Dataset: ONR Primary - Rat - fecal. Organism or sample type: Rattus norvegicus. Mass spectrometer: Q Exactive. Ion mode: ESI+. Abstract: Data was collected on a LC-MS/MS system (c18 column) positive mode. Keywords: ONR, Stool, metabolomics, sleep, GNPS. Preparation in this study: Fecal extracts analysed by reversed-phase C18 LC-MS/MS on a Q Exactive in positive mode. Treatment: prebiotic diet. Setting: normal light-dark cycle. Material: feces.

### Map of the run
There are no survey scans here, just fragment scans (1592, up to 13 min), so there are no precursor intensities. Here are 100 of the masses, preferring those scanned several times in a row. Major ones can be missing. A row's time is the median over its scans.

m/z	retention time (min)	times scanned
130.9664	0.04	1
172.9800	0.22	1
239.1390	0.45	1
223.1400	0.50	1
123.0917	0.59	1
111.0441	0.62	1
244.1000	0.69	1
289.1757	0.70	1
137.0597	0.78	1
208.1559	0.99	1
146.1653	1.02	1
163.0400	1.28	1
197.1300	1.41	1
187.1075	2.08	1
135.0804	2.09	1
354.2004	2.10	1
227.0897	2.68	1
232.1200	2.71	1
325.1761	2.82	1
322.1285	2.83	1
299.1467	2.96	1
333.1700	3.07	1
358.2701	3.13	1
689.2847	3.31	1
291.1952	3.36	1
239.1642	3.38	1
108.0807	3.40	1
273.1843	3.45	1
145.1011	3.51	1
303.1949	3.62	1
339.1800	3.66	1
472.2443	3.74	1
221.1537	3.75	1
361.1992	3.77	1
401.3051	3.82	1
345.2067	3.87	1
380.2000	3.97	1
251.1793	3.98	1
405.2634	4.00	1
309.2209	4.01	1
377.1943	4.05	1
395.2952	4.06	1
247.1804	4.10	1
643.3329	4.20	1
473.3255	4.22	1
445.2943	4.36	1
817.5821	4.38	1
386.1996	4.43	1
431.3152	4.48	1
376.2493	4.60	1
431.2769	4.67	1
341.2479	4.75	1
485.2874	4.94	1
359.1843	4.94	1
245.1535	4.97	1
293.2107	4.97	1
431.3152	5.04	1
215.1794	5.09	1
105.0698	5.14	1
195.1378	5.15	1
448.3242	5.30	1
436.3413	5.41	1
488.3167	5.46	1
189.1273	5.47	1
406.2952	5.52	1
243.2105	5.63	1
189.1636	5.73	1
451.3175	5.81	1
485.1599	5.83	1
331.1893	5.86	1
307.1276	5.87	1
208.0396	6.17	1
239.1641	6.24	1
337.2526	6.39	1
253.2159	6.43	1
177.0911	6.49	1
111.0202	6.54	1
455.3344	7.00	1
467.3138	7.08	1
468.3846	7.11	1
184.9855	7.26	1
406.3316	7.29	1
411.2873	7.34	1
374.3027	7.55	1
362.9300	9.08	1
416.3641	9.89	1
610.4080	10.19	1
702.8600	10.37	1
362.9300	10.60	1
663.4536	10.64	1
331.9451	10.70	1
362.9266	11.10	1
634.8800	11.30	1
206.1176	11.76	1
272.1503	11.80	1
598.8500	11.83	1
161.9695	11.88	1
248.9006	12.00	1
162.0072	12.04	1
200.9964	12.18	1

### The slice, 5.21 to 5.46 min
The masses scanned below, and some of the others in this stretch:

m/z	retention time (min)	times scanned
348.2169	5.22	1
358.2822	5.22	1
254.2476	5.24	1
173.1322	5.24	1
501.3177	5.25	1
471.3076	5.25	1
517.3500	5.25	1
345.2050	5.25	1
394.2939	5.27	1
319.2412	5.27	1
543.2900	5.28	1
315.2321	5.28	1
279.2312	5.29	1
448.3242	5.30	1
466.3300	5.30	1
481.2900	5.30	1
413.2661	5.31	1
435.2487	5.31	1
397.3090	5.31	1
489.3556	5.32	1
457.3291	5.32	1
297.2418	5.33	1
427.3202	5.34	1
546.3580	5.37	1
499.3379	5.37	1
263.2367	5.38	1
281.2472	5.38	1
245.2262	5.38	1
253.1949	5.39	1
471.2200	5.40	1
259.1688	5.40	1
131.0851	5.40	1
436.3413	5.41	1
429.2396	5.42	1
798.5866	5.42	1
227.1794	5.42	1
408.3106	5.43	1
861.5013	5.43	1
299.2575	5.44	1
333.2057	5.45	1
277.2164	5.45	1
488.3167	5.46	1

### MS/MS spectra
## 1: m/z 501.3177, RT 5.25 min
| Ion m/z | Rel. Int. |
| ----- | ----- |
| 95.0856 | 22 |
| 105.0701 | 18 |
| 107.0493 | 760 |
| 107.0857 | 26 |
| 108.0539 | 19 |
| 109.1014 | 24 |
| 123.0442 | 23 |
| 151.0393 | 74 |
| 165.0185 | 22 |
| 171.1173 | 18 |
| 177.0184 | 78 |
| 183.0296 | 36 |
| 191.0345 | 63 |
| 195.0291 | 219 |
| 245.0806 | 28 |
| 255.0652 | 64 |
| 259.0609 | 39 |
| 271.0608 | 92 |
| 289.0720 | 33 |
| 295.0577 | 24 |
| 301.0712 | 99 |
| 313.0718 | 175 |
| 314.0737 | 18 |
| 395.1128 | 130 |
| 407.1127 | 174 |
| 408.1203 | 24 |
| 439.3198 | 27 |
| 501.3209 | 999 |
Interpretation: Ion formula probably C28H46NaO6+. This scan alone may not settle the call.
Candidates for C28H46O6 [M+Na]+, with the chance of each: CC(C)C(C)CC(O)C(C)(O)C1CCC2(O)C3=CC(=O)C4CC(O)C(O)CC4(C)C3CCC12C 0.14 | other 0.86
Assigned peaks: 107.0493 C7H7O+ | 151.0393 C8H7O3+ | 177.0184 C9H5O4+ | 183.0296 C8H7O5+ | 191.0345 C10H7O4+ | 195.0291 C9H7O5+ | 501.3209 C28H46NaO6+ (precursor)

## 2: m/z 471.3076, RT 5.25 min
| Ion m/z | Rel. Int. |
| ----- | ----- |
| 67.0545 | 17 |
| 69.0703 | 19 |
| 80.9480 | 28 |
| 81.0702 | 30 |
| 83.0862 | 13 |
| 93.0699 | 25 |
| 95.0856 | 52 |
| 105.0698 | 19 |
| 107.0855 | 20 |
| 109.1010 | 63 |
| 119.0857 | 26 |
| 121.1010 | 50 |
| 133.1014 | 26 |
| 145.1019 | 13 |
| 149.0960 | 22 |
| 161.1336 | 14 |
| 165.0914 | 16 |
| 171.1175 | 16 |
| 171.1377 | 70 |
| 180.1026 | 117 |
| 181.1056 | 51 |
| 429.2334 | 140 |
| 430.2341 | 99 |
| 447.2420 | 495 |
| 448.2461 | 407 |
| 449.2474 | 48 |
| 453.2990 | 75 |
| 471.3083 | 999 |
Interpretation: C27H44NaO5+; most likely C27H44O5 as [M+Na]+. No structure assigned.

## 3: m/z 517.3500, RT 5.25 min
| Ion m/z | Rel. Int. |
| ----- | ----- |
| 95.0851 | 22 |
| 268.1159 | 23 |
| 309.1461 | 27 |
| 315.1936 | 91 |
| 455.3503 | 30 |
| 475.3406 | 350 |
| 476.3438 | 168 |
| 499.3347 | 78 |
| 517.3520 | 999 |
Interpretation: Ion formula probably C29H50NaO6+.
Assigned peaks: 95.0851 C7H11+ | 315.1936 C18H28NaO3+ | 455.3503 C28H48NaO3+ (CH2O3 lost) | 475.3406 C27H48NaO5+ (C2H2O lost) | 517.3520 C29H50NaO6+ (precursor)

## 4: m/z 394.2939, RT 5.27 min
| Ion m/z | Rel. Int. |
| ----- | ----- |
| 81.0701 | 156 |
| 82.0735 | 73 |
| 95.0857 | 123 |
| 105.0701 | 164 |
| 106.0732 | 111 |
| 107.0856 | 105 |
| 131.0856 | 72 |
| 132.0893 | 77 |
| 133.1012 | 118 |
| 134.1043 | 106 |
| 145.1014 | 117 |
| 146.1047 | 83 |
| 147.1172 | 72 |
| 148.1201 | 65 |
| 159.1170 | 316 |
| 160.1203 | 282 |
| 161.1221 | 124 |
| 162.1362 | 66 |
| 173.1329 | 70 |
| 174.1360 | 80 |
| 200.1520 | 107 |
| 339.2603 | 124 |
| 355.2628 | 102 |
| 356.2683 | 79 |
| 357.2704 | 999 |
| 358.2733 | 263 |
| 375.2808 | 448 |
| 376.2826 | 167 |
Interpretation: By mass alone: 173.1329 C13H17+, 159.1170 C12H15+, 147.1172 C11H15+, 145.1014 C11H13+, 133.1012 C10H13+, 131.0856 C10H11+, 107.0856 C8H11+, 105.0701 C8H9+, 95.0857 C7H11+, 81.0701 C6H9+.

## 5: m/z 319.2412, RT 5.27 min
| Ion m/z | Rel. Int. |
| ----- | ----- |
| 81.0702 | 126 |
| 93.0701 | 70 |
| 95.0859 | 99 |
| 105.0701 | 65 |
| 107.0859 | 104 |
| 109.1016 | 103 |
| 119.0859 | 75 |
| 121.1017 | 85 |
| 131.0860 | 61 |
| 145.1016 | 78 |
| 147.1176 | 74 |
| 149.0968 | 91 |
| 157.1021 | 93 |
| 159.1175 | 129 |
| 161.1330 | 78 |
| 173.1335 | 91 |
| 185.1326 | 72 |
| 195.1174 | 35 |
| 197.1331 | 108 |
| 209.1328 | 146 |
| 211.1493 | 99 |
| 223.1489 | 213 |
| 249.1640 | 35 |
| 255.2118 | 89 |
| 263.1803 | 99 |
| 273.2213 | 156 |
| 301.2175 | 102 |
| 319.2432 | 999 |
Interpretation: Ion formula probably C24H31+. This scan alone may not settle the call.
Assigned peaks: 81.0702 C6H9+ | 93.0701 C7H9+ | 95.0859 C7H11+ | 105.0701 C8H9+ | 107.0859 C8H11+ | 109.1016 C8H13+ | 119.0859 C9H11+ | 121.1017 C9H13+ | 131.0860 C10H11+ | 145.1016 C11H13+ | 147.1176 C11H15+ | 157.1021 C12H13+ | 159.1175 C12H15+ | 161.1330 C12H17+ | 173.1335 C13H17+ | 185.1326 C14H17+ | 195.1174 C15H15+ | 197.1331 C15H17+ | 209.1328 C16H17+ | 211.1493 C16H19+ | 223.1489 C17H19+ (C7H12 lost) | 249.1640 C19H21+ (C5H10 lost) | 255.2118 C19H27+ (C5H4 lost) | 263.1803 C20H23+ (C4H8 lost) | 319.2432 C24H31+ (precursor)

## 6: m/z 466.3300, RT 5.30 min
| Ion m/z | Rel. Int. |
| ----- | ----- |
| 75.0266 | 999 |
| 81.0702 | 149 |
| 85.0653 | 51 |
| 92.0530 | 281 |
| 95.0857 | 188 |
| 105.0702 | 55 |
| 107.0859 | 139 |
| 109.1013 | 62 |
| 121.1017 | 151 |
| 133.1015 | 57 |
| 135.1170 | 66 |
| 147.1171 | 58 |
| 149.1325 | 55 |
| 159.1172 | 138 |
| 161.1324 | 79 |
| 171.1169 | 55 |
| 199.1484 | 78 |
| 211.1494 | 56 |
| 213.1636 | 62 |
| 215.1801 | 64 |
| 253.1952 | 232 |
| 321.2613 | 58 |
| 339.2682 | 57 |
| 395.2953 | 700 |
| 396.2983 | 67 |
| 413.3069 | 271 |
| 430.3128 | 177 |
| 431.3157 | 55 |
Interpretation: By mass alone: 171.1169 C13H15+, 161.1324 C12H17+, 159.1172 C12H15+, 149.1325 C11H17+, 147.1171 C11H15+, 135.1170 C10H15+, 133.1015 C10H13+, 121.1017 C9H13+, 109.1013 C8H13+, 107.0859 C8H11+, 105.0702 C8H9+, 95.0857 C7H11+, 85.0653 C5H9O+, 81.0702 C6H9+.

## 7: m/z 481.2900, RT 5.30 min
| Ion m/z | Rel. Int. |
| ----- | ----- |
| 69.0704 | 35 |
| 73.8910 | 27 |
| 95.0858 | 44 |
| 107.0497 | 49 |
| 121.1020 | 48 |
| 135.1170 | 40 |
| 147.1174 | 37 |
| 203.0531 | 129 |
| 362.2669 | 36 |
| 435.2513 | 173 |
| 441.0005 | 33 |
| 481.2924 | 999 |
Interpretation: By mass alone: 147.1174 C11H15+, 135.1170 C10H15+, 121.1020 C9H13+, 107.0497 C7H7O+, 95.0858 C7H11+, 69.0704 C5H9+.

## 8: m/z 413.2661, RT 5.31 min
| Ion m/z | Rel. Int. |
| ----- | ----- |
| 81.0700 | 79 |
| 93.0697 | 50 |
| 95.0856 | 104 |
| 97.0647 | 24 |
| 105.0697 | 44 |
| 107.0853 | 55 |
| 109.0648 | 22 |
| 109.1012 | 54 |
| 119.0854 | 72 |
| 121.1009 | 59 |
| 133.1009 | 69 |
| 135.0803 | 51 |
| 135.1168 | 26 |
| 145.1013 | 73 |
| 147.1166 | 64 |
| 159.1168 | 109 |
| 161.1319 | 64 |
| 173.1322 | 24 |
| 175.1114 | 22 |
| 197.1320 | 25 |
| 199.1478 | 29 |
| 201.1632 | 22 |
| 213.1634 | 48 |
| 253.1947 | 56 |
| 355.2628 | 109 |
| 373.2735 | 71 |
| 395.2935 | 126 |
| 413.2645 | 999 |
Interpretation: The ion is C24H38NaO4+.
Assigned peaks: 81.0700 C6H9+ | 93.0697 C7H9+ | 95.0856 C7H11+ | 97.0647 C6H9O+ | 105.0697 C8H9+ | 107.0853 C8H11+ | 109.0648 C7H9O+ | 109.1012 C8H13+ | 119.0854 C9H11+ | 121.1009 C9H13+ | 133.1009 C10H13+ | 135.0803 C9H11O+ | 135.1168 C10H15+ | 145.1013 C11H13+ | 147.1166 C11H15+ | 159.1168 C12H15+ | 161.1319 C12H17+ | 173.1322 C13H17+ | 175.1114 C12H15O+ | 197.1320 C15H17+ | 199.1478 C15H19+ | 201.1632 C15H21+ | 213.1634 C16H21+ | 253.1947 C19H25+ | 413.2645 C24H38NaO4+ (precursor)

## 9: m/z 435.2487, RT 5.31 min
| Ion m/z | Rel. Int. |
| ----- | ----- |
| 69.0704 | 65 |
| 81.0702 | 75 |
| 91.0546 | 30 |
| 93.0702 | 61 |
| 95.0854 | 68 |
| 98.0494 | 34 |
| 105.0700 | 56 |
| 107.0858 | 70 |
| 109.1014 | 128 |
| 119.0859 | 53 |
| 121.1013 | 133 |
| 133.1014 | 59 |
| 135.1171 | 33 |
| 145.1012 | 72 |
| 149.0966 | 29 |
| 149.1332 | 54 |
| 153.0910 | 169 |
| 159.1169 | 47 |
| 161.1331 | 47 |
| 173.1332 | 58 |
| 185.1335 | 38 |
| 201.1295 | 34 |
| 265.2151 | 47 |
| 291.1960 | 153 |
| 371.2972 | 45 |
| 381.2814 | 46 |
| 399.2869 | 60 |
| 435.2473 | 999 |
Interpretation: By mass alone: 173.1332 C13H17+, 161.1331 C12H17+, 159.1169 C12H15+, 149.1332 C11H17+, 149.0966 C10H13O+, 145.1012 C11H13+, 135.1171 C10H15+, 133.1014 C10H13+, 121.1013 C9H13+, 119.0859 C9H11+, 109.1014 C8H13+, 107.0858 C8H11+, 105.0700 C8H9+, 95.0854 C7H11+, 93.0702 C7H9+, 91.0546 C7H7+, 81.0702 C6H9+, 69.0704 C5H9+. Tentative formulas, best first: C21H40O7P+ 0.11.

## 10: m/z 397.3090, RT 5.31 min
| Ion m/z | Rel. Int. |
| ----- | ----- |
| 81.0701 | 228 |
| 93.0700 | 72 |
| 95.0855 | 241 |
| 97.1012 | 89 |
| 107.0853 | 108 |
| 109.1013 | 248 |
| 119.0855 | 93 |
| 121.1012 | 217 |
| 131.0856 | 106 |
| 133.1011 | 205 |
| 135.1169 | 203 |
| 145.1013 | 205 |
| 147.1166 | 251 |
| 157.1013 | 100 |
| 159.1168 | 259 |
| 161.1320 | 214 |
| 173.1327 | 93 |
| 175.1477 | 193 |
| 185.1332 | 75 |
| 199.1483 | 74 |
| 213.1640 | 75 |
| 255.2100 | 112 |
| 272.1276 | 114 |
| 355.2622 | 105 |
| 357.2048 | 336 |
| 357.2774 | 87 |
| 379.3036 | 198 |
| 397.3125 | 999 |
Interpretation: The ion is C27H41O2+.
Assigned peaks: 81.0701 C6H9+ | 93.0700 C7H9+ | 95.0855 C7H11+ | 97.1012 C7H13+ | 107.0853 C8H11+ | 109.1013 C8H13+ | 119.0855 C9H11+ | 121.1012 C9H13+ | 131.0856 C10H11+ | 133.1011 C10H13+ | 135.1169 C10H15+ | 145.1013 C11H13+ | 147.1166 C11H15+ | 157.1013 C12H13+ | 159.1168 C12H15+ | 161.1320 C12H17+ | 173.1327 C13H17+ | 175.1477 C13H19+ | 185.1332 C14H17+ | 199.1483 C15H19+ | 213.1640 C16H21+ | 255.2100 C19H27+ | 355.2622 C24H35O2+ (C3H6 lost) | 397.3125 C27H41O2+ (precursor)

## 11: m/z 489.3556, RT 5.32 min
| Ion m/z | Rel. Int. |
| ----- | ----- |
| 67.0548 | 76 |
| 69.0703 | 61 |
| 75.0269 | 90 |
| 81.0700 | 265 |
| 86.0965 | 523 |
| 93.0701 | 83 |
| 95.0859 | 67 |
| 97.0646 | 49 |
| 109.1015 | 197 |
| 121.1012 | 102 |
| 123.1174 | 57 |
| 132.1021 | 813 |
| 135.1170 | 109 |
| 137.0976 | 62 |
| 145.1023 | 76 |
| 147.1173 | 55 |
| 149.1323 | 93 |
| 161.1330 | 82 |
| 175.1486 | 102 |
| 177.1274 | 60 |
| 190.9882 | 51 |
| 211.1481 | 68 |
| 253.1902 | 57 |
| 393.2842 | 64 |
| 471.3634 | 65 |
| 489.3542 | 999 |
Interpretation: By mass alone: 161.1330 C12H17+, 149.1323 C11H17+, 147.1173 C11H15+, 135.1170 C10H15+, 132.1021 C6H14NO2+, 123.1174 C9H15+, 121.1012 C9H13+, 109.1015 C8H13+, 95.0859 C7H11+, 93.0701 C7H9+, 86.0965 C5H12N+, 81.0700 C6H9+, 69.0703 C5H9+, 67.0548 C5H7+.

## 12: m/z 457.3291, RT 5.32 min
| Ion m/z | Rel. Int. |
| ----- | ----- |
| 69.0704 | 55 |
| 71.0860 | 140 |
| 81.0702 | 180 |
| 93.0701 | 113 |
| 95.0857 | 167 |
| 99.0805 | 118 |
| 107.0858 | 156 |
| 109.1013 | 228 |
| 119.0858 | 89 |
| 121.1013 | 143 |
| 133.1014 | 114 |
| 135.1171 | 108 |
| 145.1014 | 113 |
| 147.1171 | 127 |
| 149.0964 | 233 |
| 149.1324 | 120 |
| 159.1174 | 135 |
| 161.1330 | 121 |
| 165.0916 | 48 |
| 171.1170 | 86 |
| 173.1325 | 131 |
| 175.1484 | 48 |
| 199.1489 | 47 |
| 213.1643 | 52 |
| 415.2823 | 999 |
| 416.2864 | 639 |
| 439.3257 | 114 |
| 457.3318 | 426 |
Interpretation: Ion formula probably C29H45O4+. This scan alone may not settle the call.
Candidates for C29H44O4 [M+H]+, with the chance of each: CC(C)=CCCC1=C2C(CC3(C)C2CC(O)C2C4(C)CCC(O)C(C)C4CCC23C)OC1=O 0.22 | CC1(C)CC2C3=CCC4C5(C)CCC(O)C(C)(C=O)C5CCC4(C)C3(C)CC(=O)C2CC1O 0.03 | other 0.75
Assigned peaks: 69.0704 C5H9+ | 71.0860 C5H11+ | 81.0702 C6H9+ | 93.0701 C7H9+ | 95.0857 C7H11+ | 99.0805 C6H11O+ | 107.0858 C8H11+ | 109.1013 C8H13+ | 119.0858 C9H11+ | 121.1013 C9H13+ | 133.1014 C10H13+ | 135.1171 C10H15+ | 145.1014 C11H13+ | 147.1171 C11H15+ | 149.0964 C10H13O+ | 149.1324 C11H17+ | 159.1174 C12H15+ | 161.1330 C12H17+ | 165.0916 C10H13O2+ | 171.1170 C13H15+ | 173.1325 C13H17+ | 175.1484 C13H19+ | 199.1489 C15H19+ | 213.1643 C16H21+ | 457.3318 C29H45O4+ (precursor)

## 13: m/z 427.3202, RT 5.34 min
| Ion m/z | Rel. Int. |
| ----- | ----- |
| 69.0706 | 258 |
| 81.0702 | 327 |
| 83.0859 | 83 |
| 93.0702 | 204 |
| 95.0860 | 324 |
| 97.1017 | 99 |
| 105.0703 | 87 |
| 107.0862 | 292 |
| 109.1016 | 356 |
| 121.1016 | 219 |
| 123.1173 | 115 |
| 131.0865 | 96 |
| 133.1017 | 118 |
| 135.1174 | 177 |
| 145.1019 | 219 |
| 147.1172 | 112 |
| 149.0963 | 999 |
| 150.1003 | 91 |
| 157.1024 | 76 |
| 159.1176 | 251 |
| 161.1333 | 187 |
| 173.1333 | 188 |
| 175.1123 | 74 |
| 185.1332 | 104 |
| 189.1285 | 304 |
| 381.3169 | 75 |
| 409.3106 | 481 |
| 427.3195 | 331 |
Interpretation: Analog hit: Ergosterol peroxide | CC(C)C(C)C=CC(C)C1CCC2C1(C)CCC1C23C=CC2(CC(O)CCC12C)OO3 | [M+H]+ | delta -2.0157 | -H2. Likely C28H42O3, observed as [M+H]+. The link is tentative.
Assigned peaks: 69.0706 C5H9+ | 81.0702 C6H9+ | 83.0859 C6H11+ | 93.0702 C7H9+ | 95.0860 C7H11+ | 97.1017 C7H13+ | 105.0703 C8H9+ | 107.0862 C8H11+ | 109.1016 C8H13+ | 121.1016 C9H13+ | 123.1173 C9H15+ | 131.0865 C10H11+ | 133.1017 C10H13+ | 135.1174 C10H15+ | 145.1019 C11H13+ | 147.1172 C11H15+ | 149.0963 C10H13O+ | 157.1024 C12H13+ | 159.1176 C12H15+ | 161.1333 C12H17+ | 173.1333 C13H17+ | 175.1123 C12H15O+ | 185.1332 C14H17+ | 189.1285 C13H17O+ | 409.3106 C28H41O2+ (H2O lost) | 427.3195 C28H43O3+ (precursor)

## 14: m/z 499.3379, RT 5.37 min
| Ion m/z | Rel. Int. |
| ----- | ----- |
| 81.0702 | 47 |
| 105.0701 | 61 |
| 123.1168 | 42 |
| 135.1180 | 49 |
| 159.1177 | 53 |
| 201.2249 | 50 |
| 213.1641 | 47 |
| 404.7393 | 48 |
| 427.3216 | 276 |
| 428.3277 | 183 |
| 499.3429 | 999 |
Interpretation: By mass alone: 159.1177 C12H15+, 123.1168 C9H15+, 105.0701 C8H9+, 81.0702 C6H9+. Tentative formulas, best first: C29H48NaO5+ 0.08.

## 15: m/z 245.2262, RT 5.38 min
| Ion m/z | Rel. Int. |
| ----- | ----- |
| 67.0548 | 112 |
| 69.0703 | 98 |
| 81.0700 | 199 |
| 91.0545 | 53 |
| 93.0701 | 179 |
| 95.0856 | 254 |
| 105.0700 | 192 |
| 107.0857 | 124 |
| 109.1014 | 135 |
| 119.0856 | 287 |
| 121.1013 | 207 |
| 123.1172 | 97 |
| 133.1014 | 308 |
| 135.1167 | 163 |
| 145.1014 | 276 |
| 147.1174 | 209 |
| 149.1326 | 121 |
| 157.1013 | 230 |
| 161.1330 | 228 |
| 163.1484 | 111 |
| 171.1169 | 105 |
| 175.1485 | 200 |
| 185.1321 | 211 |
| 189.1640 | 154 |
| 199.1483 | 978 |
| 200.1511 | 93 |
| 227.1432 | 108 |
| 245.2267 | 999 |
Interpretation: The ion is C18H29+.
Assigned peaks: 67.0548 C5H7+ | 69.0703 C5H9+ | 81.0700 C6H9+ | 91.0545 C7H7+ | 93.0701 C7H9+ | 95.0856 C7H11+ | 105.0700 C8H9+ | 107.0857 C8H11+ | 109.1014 C8H13+ | 119.0856 C9H11+ | 121.1013 C9H13+ | 123.1172 C9H15+ | 133.1014 C10H13+ | 135.1167 C10H15+ | 145.1014 C11H13+ | 147.1174 C11H15+ (C7H14 lost) | 149.1326 C11H17+ (C7H12 lost) | 161.1330 C12H17+ (C6H12 lost) | 163.1484 C12H19+ (C6H10 lost) | 175.1485 C13H19+ (C5H10 lost) | 189.1640 C14H21+ (C4H8 lost) | 245.2267 C18H29+ (precursor)

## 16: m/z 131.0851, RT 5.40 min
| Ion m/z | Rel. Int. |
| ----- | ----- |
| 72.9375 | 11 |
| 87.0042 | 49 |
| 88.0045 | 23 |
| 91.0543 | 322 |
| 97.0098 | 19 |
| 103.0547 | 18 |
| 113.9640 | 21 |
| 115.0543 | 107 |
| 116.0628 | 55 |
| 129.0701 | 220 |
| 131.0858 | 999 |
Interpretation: The ion is C10H11+.
Assigned peaks: 91.0543 C7H7+ (C3H4 lost) | 103.0547 C8H7+ (C2H4 lost) | 115.0543 C9H7+ (CH4 lost) | 116.0628 C9H8+• | 131.0858 C10H11+ (precursor)

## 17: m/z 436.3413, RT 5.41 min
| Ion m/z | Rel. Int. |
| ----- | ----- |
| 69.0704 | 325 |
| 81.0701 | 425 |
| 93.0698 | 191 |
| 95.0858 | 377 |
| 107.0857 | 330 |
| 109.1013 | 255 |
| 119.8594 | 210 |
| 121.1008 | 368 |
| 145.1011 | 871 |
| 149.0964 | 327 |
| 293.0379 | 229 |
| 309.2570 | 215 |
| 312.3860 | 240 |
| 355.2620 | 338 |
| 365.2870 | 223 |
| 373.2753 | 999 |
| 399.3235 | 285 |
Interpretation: C26H46NO4+; most likely C26H42O4 as [M+NH4]+. No structure assigned. Class: Steroids and steroid derivatives.
Candidates for C26H42O4 [M+NH4]+, with the chance of each: CCOC(=O)CCC(C)C1CCC2C3CCC4CC(O)CCC4(C)C3CC(=O)C12C (in silico) 0.15 | Maxacalcitol, C=C1C(=CC=C2CCCC3(C)C2CCC3C(C)OCCC(C)(C)O)CC(O)CC1O 0.10 | CCC1C(=O)C2C3CCC(C(C)CCC(=O)O)C3(C)CCC2C2(C)CCC(O)CC12 0.05 | other 0.70
Assigned peaks: 69.0704 C5H9+ | 81.0701 C6H9+ | 93.0698 C7H9+ | 95.0858 C7H11+ | 107.0857 C8H11+ | 109.1013 C8H13+ | 121.1008 C9H13+ | 145.1011 C11H13+ | 149.0964 C10H13O+ | 309.2570 C23H33+ | 355.2620 C24H35O2+ | 373.2753 C24H37O3+

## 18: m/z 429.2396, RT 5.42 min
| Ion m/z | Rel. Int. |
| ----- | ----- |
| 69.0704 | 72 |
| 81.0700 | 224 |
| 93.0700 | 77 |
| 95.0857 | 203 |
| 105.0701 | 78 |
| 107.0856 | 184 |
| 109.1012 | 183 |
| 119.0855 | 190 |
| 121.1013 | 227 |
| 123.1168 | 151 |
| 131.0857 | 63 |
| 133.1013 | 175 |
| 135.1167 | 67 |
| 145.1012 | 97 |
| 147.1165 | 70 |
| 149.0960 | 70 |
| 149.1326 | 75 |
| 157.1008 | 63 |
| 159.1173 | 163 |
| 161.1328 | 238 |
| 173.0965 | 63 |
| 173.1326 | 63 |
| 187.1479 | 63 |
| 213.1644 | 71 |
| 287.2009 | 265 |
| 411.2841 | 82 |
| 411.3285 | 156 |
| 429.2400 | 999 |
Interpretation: By mass alone: 173.1326 C13H17+, 161.1328 C12H17+, 159.1173 C12H15+, 157.1008 C12H13+, 149.1326 C11H17+, 147.1165 C11H15+, 145.1012 C11H13+, 135.1167 C10H15+, 133.1013 C10H13+, 131.0857 C10H11+, 123.1168 C9H15+, 121.1013 C9H13+, 119.0855 C9H11+, 109.1012 C8H13+, 107.0856 C8H11+, 105.0701 C8H9+, 95.0857 C7H11+, 93.0700 C7H9+, 81.0700 C6H9+, 69.0704 C5H9+. Tentative formulas, best first: C22H38O6P+ 0.48; C24H33N2O5+ 0.12.

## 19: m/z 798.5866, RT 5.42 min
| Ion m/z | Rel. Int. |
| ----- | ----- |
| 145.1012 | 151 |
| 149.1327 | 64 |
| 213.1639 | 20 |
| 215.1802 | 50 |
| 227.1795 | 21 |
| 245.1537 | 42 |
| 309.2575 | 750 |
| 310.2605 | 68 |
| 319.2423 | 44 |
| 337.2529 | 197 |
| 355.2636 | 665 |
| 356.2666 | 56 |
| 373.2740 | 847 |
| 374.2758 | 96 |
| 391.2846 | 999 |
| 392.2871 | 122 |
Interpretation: Likely 12-Ketolithocholic acid, CC(CCC(=O)O)C1CCC2C3CCC4CC(O)CCC4(C)C3CC(=O)C12C or a close isomer (C24H38O4, [2M+NH4]+). Another ion of the same compound would help confirm this.
Assigned peaks: 145.1012 C11H13+ | 149.1327 C11H17+ | 215.1802 C16H23+ | 245.1537 C16H21O2+ | 309.2575 C23H33+ | 319.2423 C24H31+ | 337.2529 C24H33O+ | 355.2636 C24H35O2+ | 373.2740 C24H37O3+ | 391.2846 C24H39O4+

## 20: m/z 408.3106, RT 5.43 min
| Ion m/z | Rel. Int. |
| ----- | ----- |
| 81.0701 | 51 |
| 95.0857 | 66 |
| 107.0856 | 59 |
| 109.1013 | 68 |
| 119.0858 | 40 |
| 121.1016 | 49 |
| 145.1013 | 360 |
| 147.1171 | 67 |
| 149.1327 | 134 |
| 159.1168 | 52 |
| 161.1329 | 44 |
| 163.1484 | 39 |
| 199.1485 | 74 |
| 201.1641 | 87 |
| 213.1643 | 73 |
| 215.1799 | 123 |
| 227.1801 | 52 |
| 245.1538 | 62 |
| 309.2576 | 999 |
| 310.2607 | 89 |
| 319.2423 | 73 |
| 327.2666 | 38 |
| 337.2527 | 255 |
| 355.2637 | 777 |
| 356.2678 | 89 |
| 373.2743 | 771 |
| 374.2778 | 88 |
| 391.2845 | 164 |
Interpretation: Comes out with scan 19, and together they fit one molecule, C24H38O4, as [2M+NH4]+ there and [M+NH4]+ here. C24H38O4, [M+NH4]+: 12-Ketolithocholic acid or an isomer (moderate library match). CC(CCC(=O)O)C1CCC2C3CCC4CC(O)CCC4(C)C3CC(=O)C12C.
Assigned peaks: 81.0701 C6H9+ | 95.0857 C7H11+ | 107.0856 C8H11+ | 109.1013 C8H13+ | 119.0858 C9H11+ | 121.1016 C9H13+ | 145.1013 C11H13+ | 147.1171 C11H15+ | 149.1327 C11H17+ | 159.1168 C12H15+ | 161.1329 C12H17+ | 163.1484 C12H19+ | 199.1485 C15H19+ | 201.1641 C15H21+ | 213.1643 C16H21+ | 215.1799 C16H23+ | 309.2576 C23H33+ | 337.2527 C24H33O+ | 355.2637 C24H35O2+ (2 H2O + NH3 lost) | 373.2743 C24H37O3+ (H2O + NH3 lost) | 391.2845 C24H39O4+ (NH3 lost)

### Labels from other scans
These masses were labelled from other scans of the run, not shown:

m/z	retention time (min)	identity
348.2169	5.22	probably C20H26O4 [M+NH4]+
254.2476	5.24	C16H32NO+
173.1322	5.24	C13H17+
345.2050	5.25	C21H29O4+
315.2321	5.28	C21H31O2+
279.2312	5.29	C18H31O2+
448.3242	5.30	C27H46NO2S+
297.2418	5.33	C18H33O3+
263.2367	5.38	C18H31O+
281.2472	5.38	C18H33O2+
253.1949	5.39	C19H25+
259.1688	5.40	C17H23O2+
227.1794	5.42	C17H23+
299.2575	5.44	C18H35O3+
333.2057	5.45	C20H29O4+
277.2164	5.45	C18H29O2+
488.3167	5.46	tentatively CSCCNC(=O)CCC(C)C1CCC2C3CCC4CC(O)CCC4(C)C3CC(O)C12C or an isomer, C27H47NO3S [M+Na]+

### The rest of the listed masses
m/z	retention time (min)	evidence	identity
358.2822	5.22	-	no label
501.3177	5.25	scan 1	tentatively C28H46NaO6+
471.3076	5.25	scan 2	probably C27H44O5 [M+Na]+
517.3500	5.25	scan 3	tentatively C29H50NaO6+
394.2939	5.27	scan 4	no label
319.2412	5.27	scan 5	tentatively C24H31+
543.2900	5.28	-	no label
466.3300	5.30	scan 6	no label
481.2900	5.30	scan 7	no label
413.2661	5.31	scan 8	C24H38NaO4+
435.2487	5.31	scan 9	no label
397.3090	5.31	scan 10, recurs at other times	C27H41O2+ (perhaps background, or a peak's tail)
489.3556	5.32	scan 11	no label
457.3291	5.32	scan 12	tentatively C29H45O4+
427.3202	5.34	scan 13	probably C28H42O3 [M+H]+
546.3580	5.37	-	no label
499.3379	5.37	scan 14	no label
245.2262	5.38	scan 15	C18H29+
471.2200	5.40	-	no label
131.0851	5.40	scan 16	C10H11+
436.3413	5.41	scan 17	probably C26H42O4 [M+NH4]+
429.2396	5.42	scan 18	no label
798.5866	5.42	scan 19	likely 12-Ketolithocholic acid or an isomer, C24H38O4 [2M+NH4]+
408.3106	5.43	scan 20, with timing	probably [M+NH4]+ of the molecule that gives 798.5866 (likely 12-Ketolithocholic acid or an isomer)
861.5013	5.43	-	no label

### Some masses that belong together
- At 5.42 min, 2 masses probably come from one molecule, likely 12-Ketolithocholic acid or an isomer (C24H38O4): 798.5866 [2M+NH4]+ and 408.3106 [M+NH4]+.